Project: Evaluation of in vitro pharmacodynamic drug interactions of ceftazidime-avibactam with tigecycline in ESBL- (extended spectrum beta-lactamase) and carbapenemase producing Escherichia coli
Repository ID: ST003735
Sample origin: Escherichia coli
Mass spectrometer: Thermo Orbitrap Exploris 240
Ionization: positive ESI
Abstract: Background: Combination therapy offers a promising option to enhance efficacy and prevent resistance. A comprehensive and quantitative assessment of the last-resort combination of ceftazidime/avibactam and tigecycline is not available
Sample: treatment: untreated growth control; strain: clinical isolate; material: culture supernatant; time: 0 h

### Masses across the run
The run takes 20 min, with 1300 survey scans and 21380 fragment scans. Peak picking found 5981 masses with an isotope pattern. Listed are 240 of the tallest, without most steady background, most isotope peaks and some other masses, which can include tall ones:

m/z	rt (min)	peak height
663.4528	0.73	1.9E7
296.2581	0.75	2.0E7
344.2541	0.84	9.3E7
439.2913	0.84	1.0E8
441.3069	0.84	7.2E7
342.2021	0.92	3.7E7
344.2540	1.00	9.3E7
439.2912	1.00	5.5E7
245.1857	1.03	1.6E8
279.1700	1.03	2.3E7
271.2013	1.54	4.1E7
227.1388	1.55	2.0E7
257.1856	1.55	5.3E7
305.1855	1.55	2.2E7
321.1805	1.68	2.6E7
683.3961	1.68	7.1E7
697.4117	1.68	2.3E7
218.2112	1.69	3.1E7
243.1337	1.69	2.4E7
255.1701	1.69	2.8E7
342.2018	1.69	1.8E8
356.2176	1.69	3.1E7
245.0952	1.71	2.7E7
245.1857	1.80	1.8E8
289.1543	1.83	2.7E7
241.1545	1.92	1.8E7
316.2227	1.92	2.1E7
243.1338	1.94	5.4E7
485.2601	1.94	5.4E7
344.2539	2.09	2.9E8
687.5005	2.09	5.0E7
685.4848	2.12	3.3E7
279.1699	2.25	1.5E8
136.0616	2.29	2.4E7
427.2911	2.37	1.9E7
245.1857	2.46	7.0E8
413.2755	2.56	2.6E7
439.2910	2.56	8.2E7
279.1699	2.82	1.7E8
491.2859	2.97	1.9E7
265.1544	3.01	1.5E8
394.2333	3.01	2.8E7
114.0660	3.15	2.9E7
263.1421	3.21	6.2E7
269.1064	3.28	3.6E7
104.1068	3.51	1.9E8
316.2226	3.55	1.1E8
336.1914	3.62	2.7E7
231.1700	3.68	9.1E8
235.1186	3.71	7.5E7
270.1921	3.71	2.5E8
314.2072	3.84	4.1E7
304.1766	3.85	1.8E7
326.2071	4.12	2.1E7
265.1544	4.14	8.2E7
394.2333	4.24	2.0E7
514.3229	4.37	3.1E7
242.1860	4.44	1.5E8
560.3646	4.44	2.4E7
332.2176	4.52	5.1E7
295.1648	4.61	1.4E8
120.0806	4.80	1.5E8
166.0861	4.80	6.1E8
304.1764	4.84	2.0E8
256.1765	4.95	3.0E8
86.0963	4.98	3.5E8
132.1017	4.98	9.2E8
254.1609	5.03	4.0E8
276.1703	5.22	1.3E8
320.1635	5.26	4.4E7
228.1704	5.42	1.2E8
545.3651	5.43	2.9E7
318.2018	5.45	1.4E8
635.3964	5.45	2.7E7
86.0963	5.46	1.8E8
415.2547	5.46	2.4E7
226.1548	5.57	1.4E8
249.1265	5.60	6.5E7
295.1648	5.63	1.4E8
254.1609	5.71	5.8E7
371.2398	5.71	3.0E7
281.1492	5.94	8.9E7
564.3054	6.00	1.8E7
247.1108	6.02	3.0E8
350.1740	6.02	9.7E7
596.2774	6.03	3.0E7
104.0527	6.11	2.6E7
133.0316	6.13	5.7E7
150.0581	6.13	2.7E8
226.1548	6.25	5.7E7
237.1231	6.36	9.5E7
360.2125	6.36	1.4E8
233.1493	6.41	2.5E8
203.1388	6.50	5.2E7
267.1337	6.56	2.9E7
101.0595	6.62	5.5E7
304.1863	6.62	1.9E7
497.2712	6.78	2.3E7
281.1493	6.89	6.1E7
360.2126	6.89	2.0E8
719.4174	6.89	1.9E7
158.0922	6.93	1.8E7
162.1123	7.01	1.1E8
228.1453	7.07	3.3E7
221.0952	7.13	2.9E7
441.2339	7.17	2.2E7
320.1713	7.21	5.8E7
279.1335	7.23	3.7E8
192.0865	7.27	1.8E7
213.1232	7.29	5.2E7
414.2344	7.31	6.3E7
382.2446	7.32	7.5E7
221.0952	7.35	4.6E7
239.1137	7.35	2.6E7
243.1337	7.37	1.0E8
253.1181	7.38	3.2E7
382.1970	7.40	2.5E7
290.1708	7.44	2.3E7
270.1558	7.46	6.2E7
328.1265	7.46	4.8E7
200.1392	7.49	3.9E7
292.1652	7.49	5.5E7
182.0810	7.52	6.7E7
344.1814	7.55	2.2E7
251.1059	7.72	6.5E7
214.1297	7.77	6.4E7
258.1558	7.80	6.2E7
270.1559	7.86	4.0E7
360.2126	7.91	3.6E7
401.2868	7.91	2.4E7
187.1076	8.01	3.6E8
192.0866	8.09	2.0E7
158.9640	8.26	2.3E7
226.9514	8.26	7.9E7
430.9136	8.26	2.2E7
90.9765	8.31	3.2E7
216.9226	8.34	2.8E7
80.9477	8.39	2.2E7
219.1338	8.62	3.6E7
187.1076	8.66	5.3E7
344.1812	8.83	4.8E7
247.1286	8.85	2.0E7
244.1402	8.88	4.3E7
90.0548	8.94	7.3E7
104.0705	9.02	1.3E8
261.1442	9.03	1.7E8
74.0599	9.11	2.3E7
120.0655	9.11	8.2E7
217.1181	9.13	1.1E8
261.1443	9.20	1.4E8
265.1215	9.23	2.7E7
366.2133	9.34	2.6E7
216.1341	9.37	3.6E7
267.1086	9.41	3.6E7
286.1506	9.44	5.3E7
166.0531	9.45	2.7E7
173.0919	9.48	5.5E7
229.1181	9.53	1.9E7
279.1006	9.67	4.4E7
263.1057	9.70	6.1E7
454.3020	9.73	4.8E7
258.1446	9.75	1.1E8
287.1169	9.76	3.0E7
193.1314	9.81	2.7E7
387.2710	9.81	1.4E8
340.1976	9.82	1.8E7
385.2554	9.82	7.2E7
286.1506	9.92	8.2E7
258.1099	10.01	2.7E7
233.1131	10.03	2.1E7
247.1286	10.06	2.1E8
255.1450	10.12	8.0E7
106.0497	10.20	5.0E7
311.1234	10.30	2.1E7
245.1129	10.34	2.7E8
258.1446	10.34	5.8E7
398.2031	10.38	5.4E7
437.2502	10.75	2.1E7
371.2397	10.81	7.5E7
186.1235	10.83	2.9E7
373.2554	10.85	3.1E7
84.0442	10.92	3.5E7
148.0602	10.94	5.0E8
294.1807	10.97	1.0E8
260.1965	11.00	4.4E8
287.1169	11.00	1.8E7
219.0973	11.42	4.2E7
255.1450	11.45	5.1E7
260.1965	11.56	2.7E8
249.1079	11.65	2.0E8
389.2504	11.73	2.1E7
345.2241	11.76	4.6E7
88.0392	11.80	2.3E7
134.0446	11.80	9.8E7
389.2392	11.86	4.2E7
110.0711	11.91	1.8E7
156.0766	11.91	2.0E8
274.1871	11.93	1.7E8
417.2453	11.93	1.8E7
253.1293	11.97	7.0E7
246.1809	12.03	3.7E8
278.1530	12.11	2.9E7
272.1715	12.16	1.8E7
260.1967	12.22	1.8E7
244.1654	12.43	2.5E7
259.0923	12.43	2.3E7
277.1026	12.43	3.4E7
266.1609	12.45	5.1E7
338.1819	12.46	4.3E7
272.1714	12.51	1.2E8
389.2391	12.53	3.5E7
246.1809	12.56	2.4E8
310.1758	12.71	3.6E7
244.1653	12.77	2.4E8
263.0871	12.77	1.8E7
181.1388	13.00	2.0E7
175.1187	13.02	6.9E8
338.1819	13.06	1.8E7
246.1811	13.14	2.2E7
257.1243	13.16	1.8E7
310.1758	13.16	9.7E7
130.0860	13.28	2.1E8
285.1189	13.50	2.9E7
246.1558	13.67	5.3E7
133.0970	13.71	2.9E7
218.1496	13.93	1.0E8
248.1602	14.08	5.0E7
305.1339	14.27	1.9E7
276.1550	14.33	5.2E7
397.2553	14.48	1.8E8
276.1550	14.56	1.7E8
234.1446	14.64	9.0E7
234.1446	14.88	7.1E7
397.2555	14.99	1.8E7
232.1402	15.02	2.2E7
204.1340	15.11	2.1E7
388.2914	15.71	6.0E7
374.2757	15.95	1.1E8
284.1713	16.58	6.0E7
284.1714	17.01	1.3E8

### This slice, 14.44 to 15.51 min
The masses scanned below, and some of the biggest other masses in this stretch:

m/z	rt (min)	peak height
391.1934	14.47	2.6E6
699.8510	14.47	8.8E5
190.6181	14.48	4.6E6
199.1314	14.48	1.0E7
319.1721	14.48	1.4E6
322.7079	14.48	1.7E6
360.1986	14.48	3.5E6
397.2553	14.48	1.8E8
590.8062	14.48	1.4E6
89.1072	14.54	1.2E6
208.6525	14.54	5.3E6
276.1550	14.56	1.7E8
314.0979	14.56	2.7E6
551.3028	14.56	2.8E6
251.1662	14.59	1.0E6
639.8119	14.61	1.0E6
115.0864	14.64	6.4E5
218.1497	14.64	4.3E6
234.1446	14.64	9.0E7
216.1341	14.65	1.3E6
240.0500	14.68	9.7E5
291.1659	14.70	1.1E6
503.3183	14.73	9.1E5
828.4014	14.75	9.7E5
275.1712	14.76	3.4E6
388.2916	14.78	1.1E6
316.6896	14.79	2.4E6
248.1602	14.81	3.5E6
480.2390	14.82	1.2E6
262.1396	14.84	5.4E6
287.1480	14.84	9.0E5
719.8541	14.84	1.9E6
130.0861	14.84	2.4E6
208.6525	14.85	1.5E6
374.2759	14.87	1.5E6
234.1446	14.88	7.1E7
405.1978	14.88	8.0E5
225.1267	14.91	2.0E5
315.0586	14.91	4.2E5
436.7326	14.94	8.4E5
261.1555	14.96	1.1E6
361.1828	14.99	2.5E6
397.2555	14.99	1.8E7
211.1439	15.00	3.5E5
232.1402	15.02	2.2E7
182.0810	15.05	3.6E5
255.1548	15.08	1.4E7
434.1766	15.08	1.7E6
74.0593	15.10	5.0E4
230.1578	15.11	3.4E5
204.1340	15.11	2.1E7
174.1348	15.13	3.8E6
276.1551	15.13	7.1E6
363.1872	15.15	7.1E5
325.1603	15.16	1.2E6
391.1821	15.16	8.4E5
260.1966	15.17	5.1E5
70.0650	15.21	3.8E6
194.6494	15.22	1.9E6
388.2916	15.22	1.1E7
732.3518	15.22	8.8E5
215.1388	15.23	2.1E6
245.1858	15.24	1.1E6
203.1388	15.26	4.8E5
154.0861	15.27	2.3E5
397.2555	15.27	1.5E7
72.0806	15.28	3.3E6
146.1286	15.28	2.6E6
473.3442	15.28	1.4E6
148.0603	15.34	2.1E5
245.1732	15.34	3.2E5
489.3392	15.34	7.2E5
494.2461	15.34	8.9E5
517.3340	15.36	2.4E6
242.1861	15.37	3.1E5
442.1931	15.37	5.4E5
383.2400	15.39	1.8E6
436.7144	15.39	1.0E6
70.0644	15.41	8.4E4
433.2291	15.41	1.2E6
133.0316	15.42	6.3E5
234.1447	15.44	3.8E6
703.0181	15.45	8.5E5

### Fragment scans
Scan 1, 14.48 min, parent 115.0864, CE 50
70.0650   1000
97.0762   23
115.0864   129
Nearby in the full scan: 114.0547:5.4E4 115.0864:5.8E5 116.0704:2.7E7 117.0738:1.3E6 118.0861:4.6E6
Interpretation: Composition C5H11N2O+; not identified further. Estimated probability 1.00. Likely class: Carboxylic acids and derivatives.
Peak formulas, by exact mass:
  70.0650 = C4H8N+ loss of CH3NO
  115.0864 = C5H11N2O+ (precursor)

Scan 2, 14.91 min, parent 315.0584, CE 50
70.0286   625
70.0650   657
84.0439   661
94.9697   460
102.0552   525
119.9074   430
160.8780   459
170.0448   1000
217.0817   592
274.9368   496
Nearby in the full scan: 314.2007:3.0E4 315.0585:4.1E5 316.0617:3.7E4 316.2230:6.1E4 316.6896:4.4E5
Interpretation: Ion formula probably C8H16N2O9P+. Estimated probability 0.68. Likely class: Carboxylic acids and derivatives.
Candidates for C8H15N2O9P [M+H]+, with the chance of each:
  NC(CCC(=O)O)C(=O)NC(COP(=O)(O)O)C(=O)O (in silico), p=0.05
  NC(CCC(=O)O)C(=O)NC(CO)C(=O)OP(=O)(O)O, p=0.03
  NC(COP(=O)(O)NC(CCC(=O)O)C(=O)O)C(=O)O, p=0.03
  none of these, p=0.89
Peak formulas, by exact mass:
  70.0286 = C3H4NO+
  70.0650 = C4H8N+
  84.0439 = C4H6NO+
  102.0552 = C4H8NO2+
  170.0448 = C7H8NO4+
  217.0817 = C8H13N2O5+ loss of H3PO4

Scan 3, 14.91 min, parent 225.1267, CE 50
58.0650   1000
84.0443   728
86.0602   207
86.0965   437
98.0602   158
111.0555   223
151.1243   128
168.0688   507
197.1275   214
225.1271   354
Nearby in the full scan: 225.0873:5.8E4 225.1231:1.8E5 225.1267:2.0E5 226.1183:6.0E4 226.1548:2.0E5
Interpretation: Composition C8H21N2O3S+; not identified further. Estimated probability 0.98. Likely class: Organic sulfonic acids and derivatives. A better scan would help confirm this. The spectrum may be mixed.
Peak formulas, by exact mass:
  58.0650 = C3H8N+
  84.0443 = C4H6NO+
  86.0602 = C4H8NO+
  86.0965 = C5H12N+
  98.0602 = C5H8NO+
  111.0555 = C5H7N2O+
  168.0688 = C5H14NO3S+ loss of C3H7N
  225.1271 = C8H21N2O3S+ (precursor)

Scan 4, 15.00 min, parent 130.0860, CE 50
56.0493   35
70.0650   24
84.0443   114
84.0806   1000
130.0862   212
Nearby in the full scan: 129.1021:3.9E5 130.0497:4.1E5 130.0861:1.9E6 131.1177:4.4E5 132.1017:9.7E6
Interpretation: Composition C6H12NO2+; not identified further. Estimated probability 1.00. Likely class: Carboxylic acids and derivatives. May be an in-source fragment.
Peak formulas, by exact mass:
  84.0443 = C4H6NO+ loss of C2H6O
  84.0806 = C5H10N+ loss of CH2O2
  130.0862 = C6H12NO2+ (precursor)

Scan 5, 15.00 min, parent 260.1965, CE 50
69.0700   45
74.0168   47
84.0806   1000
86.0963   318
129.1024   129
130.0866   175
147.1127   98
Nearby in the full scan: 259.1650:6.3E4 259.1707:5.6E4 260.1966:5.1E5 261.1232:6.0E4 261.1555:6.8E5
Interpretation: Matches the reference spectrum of H-Lys-Leu-OH. Formula C12H25N3O3, ion [M+H]+, structure CC(C)CC(NC(=O)C(N)CCCCN)C(=O)O. Could also be isoleucyl-lysine (CCC(C)C(N)C(=O)NC(CCCCN)C(=O)O). Belongs to Carboxylic acids and derivatives.
Peak formulas, by exact mass:
  84.0806 = C5H10N+
  86.0963 = C5H12N+
  129.1024 = C6H13N2O+
  130.0866 = C6H12NO2+
  147.1127 = C6H15N2O2+

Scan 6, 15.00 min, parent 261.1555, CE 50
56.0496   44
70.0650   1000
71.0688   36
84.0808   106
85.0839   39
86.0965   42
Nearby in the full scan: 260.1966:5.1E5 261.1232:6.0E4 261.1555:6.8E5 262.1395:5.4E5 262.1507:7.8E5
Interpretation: C10H21N4O4+; most likely C10H20N4O4 as [M+H]+. No structure assigned. Estimated probability 0.74. Likely class: Carboxylic acids and derivatives.
Peak formulas, by exact mass:
  56.0496 = C3H6N+
  70.0650 = C4H8N+
  84.0808 = C5H10N+
  86.0965 = C5H12N+

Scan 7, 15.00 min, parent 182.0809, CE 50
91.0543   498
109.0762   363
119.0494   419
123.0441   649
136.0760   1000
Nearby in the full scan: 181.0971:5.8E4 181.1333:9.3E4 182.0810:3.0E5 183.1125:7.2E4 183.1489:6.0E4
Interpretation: Tyrosine, NC(Cc1ccc(O)cc1)C(=O)O; C9H11NO3, [M+H]+. No standard was run. Estimated probability 0.93. Likely class: Carboxylic acids and derivatives.
Candidates for C9H11NO3 [M+H]+, with the chance of each:
  Tyrosine, NC(Cc1ccc(O)cc1)C(=O)O, p=0.93
  none of these, p=0.07
Peak formulas, by exact mass:
  91.0543 = C7H7+ benzyl/tropylium
  119.0494 = C8H7O+ loss of CH5NO2
  123.0441 = C7H7O2+ loss of C2H5NO
  136.0760 = C8H10NO+ tyrosine immonium

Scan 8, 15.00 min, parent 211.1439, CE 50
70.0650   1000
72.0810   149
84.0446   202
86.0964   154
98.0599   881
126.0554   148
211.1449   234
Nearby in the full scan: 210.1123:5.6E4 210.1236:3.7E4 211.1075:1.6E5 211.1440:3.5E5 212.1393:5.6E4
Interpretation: Composition C11H19N2O2+; not identified further. Estimated probability 1.00. Likely class: Carboxylic acids and derivatives.
Peak formulas, by exact mass:
  70.0650 = C4H8N+
  72.0810 = C4H10N+
  84.0446 = C4H6NO+
  86.0964 = C5H12N+
  98.0599 = C5H8NO+
  126.0554 = C6H8NO2+ loss of C5H11N
  211.1449 = C11H19N2O2+ (precursor)

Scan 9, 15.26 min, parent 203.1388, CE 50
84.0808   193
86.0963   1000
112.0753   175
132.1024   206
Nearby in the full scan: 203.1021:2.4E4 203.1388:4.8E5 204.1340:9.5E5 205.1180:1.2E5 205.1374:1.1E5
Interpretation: C9H19N2O3+; most likely C9H18N2O3 as [M+H]+. No structure assigned. Estimated probability 0.72. Likely class: Carboxylic acids and derivatives.
Candidates for C9H18N2O3 [M+H]+, with the chance of each:
  Ala-Ile, CCC(C)C(NC(=O)C(C)N)C(=O)O, p=0.29
  Ala-Leu, CC(C)CC(NC(=O)C(C)N)C(=O)O, p=0.04
  none of these, p=0.67
Peak formulas, by exact mass:
  84.0808 = C5H10N+
  86.0963 = C5H12N+
  112.0753 = C6H10NO+ loss of C3H9NO2
  132.1024 = C6H14NO2+ loss of C3H5NO

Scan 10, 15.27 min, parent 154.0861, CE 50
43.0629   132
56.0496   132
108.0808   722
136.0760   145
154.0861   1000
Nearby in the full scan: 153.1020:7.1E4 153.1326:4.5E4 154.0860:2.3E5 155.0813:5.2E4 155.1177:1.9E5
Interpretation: C8H12NO2+; most likely C8H11NO2 as [M+H]+. No structure assigned. Estimated probability 0.78.
Peak formulas, by exact mass:
  56.0496 = C3H6N+ loss of C5H6O2
  108.0808 = C7H10N+ loss of CH2O2
  136.0760 = C8H10NO+ loss of H2O
  154.0861 = C8H12NO2+ (precursor)

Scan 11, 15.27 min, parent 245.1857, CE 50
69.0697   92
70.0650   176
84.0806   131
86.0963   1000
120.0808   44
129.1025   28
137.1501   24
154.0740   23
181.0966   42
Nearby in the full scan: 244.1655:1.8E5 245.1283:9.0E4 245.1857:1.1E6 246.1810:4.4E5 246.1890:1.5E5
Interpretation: [M+H]+ of C12H24N2O3; a weak lead is H-Leu-Ile-OH, CCC(C)C(NC(=O)C(N)CC(C)C)C(=O)O or something close to it. Estimated probability 0.57. Likely class: Carboxylic acids and derivatives.
Peak formulas, by exact mass:
  69.0697 = C5H9+
  70.0650 = C4H8N+
  84.0806 = C5H10N+
  86.0963 = C5H12N+
  120.0808 = C8H10N+

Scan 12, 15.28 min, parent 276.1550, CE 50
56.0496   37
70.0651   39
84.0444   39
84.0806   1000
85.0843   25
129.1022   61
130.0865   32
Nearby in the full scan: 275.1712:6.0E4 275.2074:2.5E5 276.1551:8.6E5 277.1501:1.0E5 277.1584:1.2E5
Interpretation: [M+H]+ of C11H21N3O5; a weak lead is lysylglutamic acid, NCCCCC(N)C(=O)NC(CCC(=O)O)C(=O)O or something close to it. Estimated probability 0.54. Likely class: Carboxylic acids and derivatives.
Peak formulas, by exact mass:
  84.0806 = C5H10N+
  129.1022 = C6H13N2O+

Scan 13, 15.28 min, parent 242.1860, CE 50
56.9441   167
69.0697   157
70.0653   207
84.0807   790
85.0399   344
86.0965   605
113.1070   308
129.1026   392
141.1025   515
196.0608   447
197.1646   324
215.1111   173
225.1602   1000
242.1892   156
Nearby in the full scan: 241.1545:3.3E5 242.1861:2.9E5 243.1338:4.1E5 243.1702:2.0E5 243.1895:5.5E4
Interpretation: C12H24N3O2+; most likely C12H23N3O2 as [M+H]+. No structure assigned. Estimated probability 0.87.
Candidates for C12H23N3O2 [M+H]+, with the chance of each:
  3-(4-aminobutyl)-6-(2-methylpropyl)piperazine-2,5-dione, CC(C)CC1NC(=O)C(CCCCN)NC1=O, p=0.34
  3-(4-aminobutyl)-6-[(2S)-butan-2-yl]piperazine-2,5-dione, CCC(C)C1NC(=O)C(CCCCN)NC1=O (in silico), p=0.05
  none of these, p=0.61
Peak formulas, by exact mass:
  69.0697 = C5H9+
  70.0653 = C4H8N+
  84.0807 = C5H10N+
  85.0399 = C3H5N2O+
  86.0965 = C5H12N+
  113.1070 = C6H13N2+
  129.1026 = C6H13N2O+
  141.1025 = C7H13N2O+
  197.1646 = C11H21N2O+ loss of CH3NO
  225.1602 = C12H21N2O2+ loss of NH3

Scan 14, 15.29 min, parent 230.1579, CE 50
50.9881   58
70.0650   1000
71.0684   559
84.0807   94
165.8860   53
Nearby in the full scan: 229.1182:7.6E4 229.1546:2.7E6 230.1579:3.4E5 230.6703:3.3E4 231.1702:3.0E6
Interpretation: Composition C11H21N2O3+; not identified further. What was isolated is the M+1 isotope of that ion. Estimated probability 0.93.

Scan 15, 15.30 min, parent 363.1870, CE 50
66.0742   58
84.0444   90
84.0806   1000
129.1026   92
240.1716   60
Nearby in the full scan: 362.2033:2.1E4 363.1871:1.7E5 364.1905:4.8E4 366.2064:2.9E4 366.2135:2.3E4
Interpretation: Ion formula probably C14H27N4O7+. Estimated probability 0.54.
Candidates for C14H26N4O7 [M+H]+, with the chance of each:
  Lys-Ser-Glu, NCCCCC(N)C(=O)NC(CO)C(=O)NC(CCC(=O)O)C(=O)O, p=0.11
  Asp-Lys-Thr, CC(O)C(NC(=O)C(CCCCN)NC(=O)C(N)CC(=O)O)C(=O)O, p=0.05
  Ser-Glu-Lys, NCCCCC(NC(=O)C(CCC(=O)O)NC(=O)C(N)CO)C(=O)O, p=0.04
  Lys-Glu-Ser, NCCCCC(N)C(=O)NC(CCC(=O)O)C(=O)NC(CO)C(=O)O, p=0.03
  glutamylseryllysine, NCCCCC(NC(=O)C(CO)NC(=O)C(N)CCC(=O)O)C(=O)O, p=0.03
  none of these, p=0.74
Peak formulas, by exact mass:
  84.0444 = C4H6NO+
  84.0806 = C5H10N+
  129.1026 = C6H13N2O+

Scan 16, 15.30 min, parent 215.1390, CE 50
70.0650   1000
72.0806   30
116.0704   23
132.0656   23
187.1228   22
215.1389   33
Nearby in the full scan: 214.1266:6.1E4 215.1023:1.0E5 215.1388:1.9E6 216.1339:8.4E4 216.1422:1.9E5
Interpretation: Likely H-Pro-Val-OH, CC(C)C(NC(=O)C1CCCN1)C(=O)O or a close isomer (C10H18N2O3, [M+H]+). Estimated probability 0.78. Likely class: Carboxylic acids and derivatives.
Peak formulas, by exact mass:
  70.0650 = C4H8N+
  215.1389 = C10H19N2O3+ (precursor)

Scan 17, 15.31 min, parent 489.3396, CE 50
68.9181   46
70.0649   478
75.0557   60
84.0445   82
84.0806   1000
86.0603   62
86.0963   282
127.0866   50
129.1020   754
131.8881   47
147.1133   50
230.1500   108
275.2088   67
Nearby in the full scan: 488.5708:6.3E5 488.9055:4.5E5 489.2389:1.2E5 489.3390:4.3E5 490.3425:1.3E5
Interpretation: C22H45N6O6+; most likely C22H44N6O6 as [M+H]+. No structure assigned. Estimated probability 0.89. Likely class: Polypeptides. The spectrum may be mixed.
Peak formulas, by exact mass:
  70.0649 = C4H8N+
  75.0557 = C2H7N2O+
  84.0445 = C4H6NO+
  84.0806 = C5H10N+
  86.0603 = C4H8NO+
  86.0963 = C5H12N+
  127.0866 = C6H11N2O+
  129.1020 = C6H13N2O+
  147.1133 = C6H15N2O2+
  230.1500 = C10H20N3O3+

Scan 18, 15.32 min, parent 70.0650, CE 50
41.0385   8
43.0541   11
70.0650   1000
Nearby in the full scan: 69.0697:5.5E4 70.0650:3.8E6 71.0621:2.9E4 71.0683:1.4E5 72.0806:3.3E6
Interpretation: Composition C4H8N+; not identified further. May be an in-source fragment. Estimated probability 0.98.
Peak formulas, by exact mass:
  41.0385 = C3H5+ loss of CH3N
  43.0541 = C3H7+ loss of HCN
  70.0650 = C4H8N+ (precursor)

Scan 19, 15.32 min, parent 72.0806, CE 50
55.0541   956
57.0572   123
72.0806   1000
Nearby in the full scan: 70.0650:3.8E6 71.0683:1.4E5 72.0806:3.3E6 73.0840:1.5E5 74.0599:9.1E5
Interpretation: Composition C4H10N+; not identified further. May be an in-source fragment. Estimated probability 1.00.
Peak formulas, by exact mass:
  55.0541 = C4H7+ loss of NH3
  72.0806 = C4H10N+ (precursor)

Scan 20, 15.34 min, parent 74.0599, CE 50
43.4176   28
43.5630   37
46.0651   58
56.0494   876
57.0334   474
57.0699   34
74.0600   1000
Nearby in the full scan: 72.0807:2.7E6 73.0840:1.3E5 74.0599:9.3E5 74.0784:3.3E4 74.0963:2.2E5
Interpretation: C3H8NO+; most likely C3H7NO as [M+H]+. No structure assigned. Estimated probability 0.89.
Candidates for C3H7NO [M+H]+, with the chance of each:
  Aminoacetone, CC(=O)CN, p=0.39
  Propanamide, CCC(N)=O, p=0.09
  2-aminoprop-2-en-1-ol, C=C(N)CO, p=0.03
  none of these, p=0.49
Peak formulas, by exact mass:
  46.0651 = C2H8N+ loss of CO
  56.0494 = C3H6N+ loss of H2O
  57.0334 = C3H5O+ loss of NH3
  74.0600 = C3H8NO+ (precursor)

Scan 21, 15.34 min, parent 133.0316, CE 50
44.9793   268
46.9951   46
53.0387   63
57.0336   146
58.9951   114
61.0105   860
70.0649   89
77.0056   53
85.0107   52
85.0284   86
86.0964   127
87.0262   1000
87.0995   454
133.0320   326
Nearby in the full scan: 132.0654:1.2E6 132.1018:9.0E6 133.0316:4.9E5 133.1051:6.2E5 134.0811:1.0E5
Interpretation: Losses from the precursor: CH2O2 to 87.0262. By mass alone: 85.0284 C4H5O2+, 57.0336 C3H5O+, 53.0387 C4H5+. Formula: undetermined. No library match. The spectrum may be mixed.

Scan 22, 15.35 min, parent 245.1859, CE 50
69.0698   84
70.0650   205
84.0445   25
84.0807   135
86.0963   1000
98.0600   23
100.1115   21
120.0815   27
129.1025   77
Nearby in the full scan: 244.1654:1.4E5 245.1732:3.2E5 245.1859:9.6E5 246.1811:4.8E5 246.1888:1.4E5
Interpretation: [M+H]+ of C12H24N2O3; a weak lead is H-Leu-Ile-OH, CCC(C)C(NC(=O)C(N)CC(C)C)C(=O)O or something close to it. Estimated probability 0.56. Likely class: Carboxylic acids and derivatives.
Peak formulas, by exact mass:
  69.0698 = C5H9+
  70.0650 = C4H8N+
  84.0807 = C5H10N+
  86.0963 = C5H12N+
  129.1025 = C6H13N2O+

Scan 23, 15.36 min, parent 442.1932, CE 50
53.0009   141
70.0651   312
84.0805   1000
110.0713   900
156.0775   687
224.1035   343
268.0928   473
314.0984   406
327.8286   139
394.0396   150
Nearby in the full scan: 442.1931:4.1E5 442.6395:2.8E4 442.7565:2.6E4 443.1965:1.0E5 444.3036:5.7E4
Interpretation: By mass alone: 110.0713 C5H8N3+, 84.0805 C5H10N+, 70.0651 C4H8N+. Commonly read as 110.0713 (histidine immonium), 84.0805 (lysine or pipecolate immonium), 70.0651 (proline immonium), though other structures fit. Formula: undetermined. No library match.

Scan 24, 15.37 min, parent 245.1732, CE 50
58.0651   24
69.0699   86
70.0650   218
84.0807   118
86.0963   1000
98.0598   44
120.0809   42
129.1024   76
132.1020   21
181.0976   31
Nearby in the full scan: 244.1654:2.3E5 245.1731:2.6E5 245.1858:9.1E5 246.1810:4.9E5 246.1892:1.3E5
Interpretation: By mass alone: 86.0963 C5H12N+, 84.0807 C5H10N+, 70.0650 C4H8N+, 69.0699 C5H9+. Commonly read as 86.0963 (leucine or isoleucine immonium), 70.0650 (proline immonium), though other structures fit. Formula: undetermined. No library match. The spectrum may be mixed.

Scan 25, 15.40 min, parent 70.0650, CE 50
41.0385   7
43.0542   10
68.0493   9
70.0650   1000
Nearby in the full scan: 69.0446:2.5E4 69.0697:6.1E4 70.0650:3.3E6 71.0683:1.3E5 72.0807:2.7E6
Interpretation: Composition C4H8N+; not identified further. Estimated probability 0.99.
Peak formulas, by exact mass:
  41.0385 = C3H5+ loss of CH3N
  43.0542 = C3H7+ loss of HCN
  70.0650 = C4H8N+ (precursor)

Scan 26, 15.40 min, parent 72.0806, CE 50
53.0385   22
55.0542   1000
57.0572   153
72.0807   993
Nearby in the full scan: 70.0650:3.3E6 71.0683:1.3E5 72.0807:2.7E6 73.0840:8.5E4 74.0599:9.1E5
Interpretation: Composition C4H10N+; not identified further. May be an in-source fragment. Estimated probability 1.00.
Peak formulas, by exact mass:
  55.0542 = C4H7+ loss of NH3
  72.0807 = C4H10N+ (precursor)

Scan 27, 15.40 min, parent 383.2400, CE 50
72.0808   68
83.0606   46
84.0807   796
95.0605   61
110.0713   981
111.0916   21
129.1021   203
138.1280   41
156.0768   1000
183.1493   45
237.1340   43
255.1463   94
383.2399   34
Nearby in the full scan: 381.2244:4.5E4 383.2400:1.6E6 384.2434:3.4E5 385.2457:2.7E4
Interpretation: [M+H]+ of C17H30N6O4; a weak lead is CC(C)C(NC(=O)C(N)CCCCN)C(=O)NC(Cc1cnc[nH]1)C(=O)O or something close to it. Estimated probability 0.62. Likely class: Polypeptides.
Peak formulas, by exact mass:
  72.0808 = C4H10N+
  83.0606 = C4H7N2+
  84.0807 = C5H10N+
  95.0605 = C5H7N2+
  110.0713 = C5H8N3+
  129.1021 = C6H13N2O+
  138.1280 = C9H16N+
  156.0768 = C6H10N3O2+
  183.1493 = C10H19N2O+
  237.1340 = C11H17N4O2+
  383.2399 = C17H31N6O4+ (precursor)

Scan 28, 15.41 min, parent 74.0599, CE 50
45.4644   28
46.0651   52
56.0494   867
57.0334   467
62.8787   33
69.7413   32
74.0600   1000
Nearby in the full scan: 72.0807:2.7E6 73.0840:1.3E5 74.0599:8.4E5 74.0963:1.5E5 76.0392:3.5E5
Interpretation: C3H8NO+; most likely C3H7NO as [M+H]+. No structure assigned. Estimated probability 0.89.
Candidates for C3H7NO [M+H]+, with the chance of each:
  Aminoacetone, CC(=O)CN, p=0.39
  Propanamide, CCC(N)=O, p=0.09
  2-aminoprop-2-en-1-ol, C=C(N)CO, p=0.03
  none of these, p=0.49
Peak formulas, by exact mass:
  46.0651 = C2H8N+ loss of CO
  56.0494 = C3H6N+ loss of H2O
  57.0334 = C3H5O+ loss of NH3
  74.0600 = C3H8NO+ (precursor)

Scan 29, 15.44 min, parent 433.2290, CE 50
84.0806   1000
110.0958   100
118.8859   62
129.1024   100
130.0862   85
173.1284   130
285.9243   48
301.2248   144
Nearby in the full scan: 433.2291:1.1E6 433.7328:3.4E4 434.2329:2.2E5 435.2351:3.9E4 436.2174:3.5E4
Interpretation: By mass alone: 173.1284 C8H17N2O2+, 130.0862 C6H12NO2+, 129.1024 C6H13N2O+, 84.0806 C5H10N+. Commonly read as 84.0806 (lysine or pipecolate immonium), though other structures fit. Formula candidates: C18H33N4O8+, score 0.48. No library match.

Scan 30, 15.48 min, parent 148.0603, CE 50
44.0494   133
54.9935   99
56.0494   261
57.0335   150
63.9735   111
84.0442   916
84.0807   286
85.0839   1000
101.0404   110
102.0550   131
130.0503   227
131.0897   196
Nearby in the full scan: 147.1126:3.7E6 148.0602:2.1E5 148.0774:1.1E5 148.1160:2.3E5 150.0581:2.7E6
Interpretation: Composition C5H10NO4+; not identified further. Estimated probability 1.00. Likely class: Carboxylic acids and derivatives. May be an in-source fragment. The spectrum may be mixed.
Peak formulas, by exact mass:
  44.0494 = C2H6N+
  56.0494 = C3H6N+ loss of C2H4O4
  57.0335 = C3H5O+ loss of C2H5NO3
  84.0442 = C4H6NO+ loss of CH2O2 + H2O
  102.0550 = C4H8NO2+ loss of CH2O2
  130.0503 = C5H8NO3+ loss of H2O

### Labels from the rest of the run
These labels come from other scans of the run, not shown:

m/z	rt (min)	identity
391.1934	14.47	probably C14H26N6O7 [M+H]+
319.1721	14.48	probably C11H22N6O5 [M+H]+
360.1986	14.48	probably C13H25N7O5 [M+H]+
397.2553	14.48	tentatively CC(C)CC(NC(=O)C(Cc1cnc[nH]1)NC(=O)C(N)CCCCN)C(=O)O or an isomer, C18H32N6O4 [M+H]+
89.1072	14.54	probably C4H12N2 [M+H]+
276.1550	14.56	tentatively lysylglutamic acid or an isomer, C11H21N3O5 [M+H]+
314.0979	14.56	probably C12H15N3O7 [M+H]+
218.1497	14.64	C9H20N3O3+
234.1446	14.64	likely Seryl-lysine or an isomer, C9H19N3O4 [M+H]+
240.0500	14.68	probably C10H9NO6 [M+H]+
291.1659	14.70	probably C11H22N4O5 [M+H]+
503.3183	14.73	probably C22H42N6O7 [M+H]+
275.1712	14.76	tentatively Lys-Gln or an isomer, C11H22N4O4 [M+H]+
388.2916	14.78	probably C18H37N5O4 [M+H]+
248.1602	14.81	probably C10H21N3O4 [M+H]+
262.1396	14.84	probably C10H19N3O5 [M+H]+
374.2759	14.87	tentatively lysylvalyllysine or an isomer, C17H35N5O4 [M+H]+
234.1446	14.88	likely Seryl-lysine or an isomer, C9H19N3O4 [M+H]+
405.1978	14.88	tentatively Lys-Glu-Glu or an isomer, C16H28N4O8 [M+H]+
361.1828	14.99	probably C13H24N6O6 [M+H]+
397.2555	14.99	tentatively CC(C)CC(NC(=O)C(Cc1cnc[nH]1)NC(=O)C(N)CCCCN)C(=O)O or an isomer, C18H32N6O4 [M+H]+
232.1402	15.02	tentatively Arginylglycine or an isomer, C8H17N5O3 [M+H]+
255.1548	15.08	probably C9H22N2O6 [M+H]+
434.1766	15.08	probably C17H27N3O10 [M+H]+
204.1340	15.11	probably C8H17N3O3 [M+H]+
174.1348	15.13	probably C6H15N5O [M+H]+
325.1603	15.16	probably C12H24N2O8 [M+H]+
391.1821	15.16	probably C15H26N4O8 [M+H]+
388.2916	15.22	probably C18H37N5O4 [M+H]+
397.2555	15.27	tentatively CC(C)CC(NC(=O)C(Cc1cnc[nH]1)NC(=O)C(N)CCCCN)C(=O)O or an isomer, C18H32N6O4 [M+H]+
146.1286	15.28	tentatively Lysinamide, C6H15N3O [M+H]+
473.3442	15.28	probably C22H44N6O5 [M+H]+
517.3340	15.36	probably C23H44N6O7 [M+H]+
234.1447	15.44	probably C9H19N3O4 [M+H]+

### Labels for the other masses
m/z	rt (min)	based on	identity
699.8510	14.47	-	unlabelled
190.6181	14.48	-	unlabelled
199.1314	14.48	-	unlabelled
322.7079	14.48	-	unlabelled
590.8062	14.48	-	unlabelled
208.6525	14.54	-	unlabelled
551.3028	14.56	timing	probably [2M+H]+ of the molecule that gives 276.1550 (tentatively lysylglutamic acid or an isomer)
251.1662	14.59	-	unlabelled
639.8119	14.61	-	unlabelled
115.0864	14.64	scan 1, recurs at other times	C5H11N2O+ (perhaps background, or a peak's tail)
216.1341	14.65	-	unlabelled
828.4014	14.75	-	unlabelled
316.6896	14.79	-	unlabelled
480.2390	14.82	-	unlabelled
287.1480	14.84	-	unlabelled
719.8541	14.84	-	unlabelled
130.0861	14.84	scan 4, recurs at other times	C6H12NO2+ (perhaps background, or a peak's tail)
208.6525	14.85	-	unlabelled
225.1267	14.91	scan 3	probably C8H21N2O3S+ (the spectrum may be mixed)
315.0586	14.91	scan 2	tentatively C8H16N2O9P+
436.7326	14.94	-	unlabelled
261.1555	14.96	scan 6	probably C10H20N4O4 [M+H]+
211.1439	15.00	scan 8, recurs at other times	C11H19N2O2+ (perhaps background, or a peak's tail)
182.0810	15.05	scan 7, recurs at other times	Tyrosine, C9H11NO3 [M+H]+ (perhaps background, or a peak's tail)
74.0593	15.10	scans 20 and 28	probably C3H7NO [M+H]+
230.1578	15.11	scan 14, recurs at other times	perhaps an isotope peak of C11H21N2O3+ (perhaps background, or a peak's tail)
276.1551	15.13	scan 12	tentatively lysylglutamic acid or an isomer, C11H21N3O5 [M+H]+
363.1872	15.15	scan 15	tentatively C14H27N4O7+
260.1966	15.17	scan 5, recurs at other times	putatively H-Lys-Leu-OH or an isomer, C12H25N3O3 [M+H]+ (perhaps background, or a peak's tail)
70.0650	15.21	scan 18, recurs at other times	C4H8N+ (perhaps background, or a peak's tail)
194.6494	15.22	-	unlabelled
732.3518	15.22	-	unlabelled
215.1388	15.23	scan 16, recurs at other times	likely H-Pro-Val-OH or an isomer, C10H18N2O3 [M+H]+ (perhaps background, or a peak's tail)
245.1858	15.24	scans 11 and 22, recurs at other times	tentatively H-Leu-Ile-OH or an isomer, C12H24N2O3 [M+H]+ (perhaps background, or a peak's tail)
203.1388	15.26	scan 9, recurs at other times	probably C9H18N2O3 [M+H]+ (perhaps background, or a peak's tail)
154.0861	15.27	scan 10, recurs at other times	probably C8H11NO2 [M+H]+ (perhaps background, or a peak's tail)
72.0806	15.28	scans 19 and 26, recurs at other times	C4H10N+ (perhaps background, or a peak's tail)
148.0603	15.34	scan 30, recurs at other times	C5H10NO4+ (the spectrum may be mixed) (perhaps background, or a peak's tail)
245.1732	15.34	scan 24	unlabelled
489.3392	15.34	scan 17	probably C22H44N6O6 [M+H]+ (the spectrum may be mixed)
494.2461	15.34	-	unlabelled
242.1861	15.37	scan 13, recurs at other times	probably C12H23N3O2 [M+H]+ (perhaps background, or a peak's tail)
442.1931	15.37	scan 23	unlabelled
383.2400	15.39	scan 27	tentatively CC(C)C(NC(=O)C(N)CCCCN)C(=O)NC(Cc1cnc[nH]1)C(=O)O or an isomer, C17H30N6O4 [M+H]+
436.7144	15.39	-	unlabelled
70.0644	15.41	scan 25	C4H8N+
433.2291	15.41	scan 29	unlabelled
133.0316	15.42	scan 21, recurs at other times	unlabelled (perhaps background, or a peak's tail)
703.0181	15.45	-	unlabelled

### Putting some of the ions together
- At 14.56 min, 2 masses probably come from one molecule, tentatively lysylglutamic acid or an isomer (C11H21N3O5): 276.1550 [M+H]+ and 551.3028 [2M+H]+.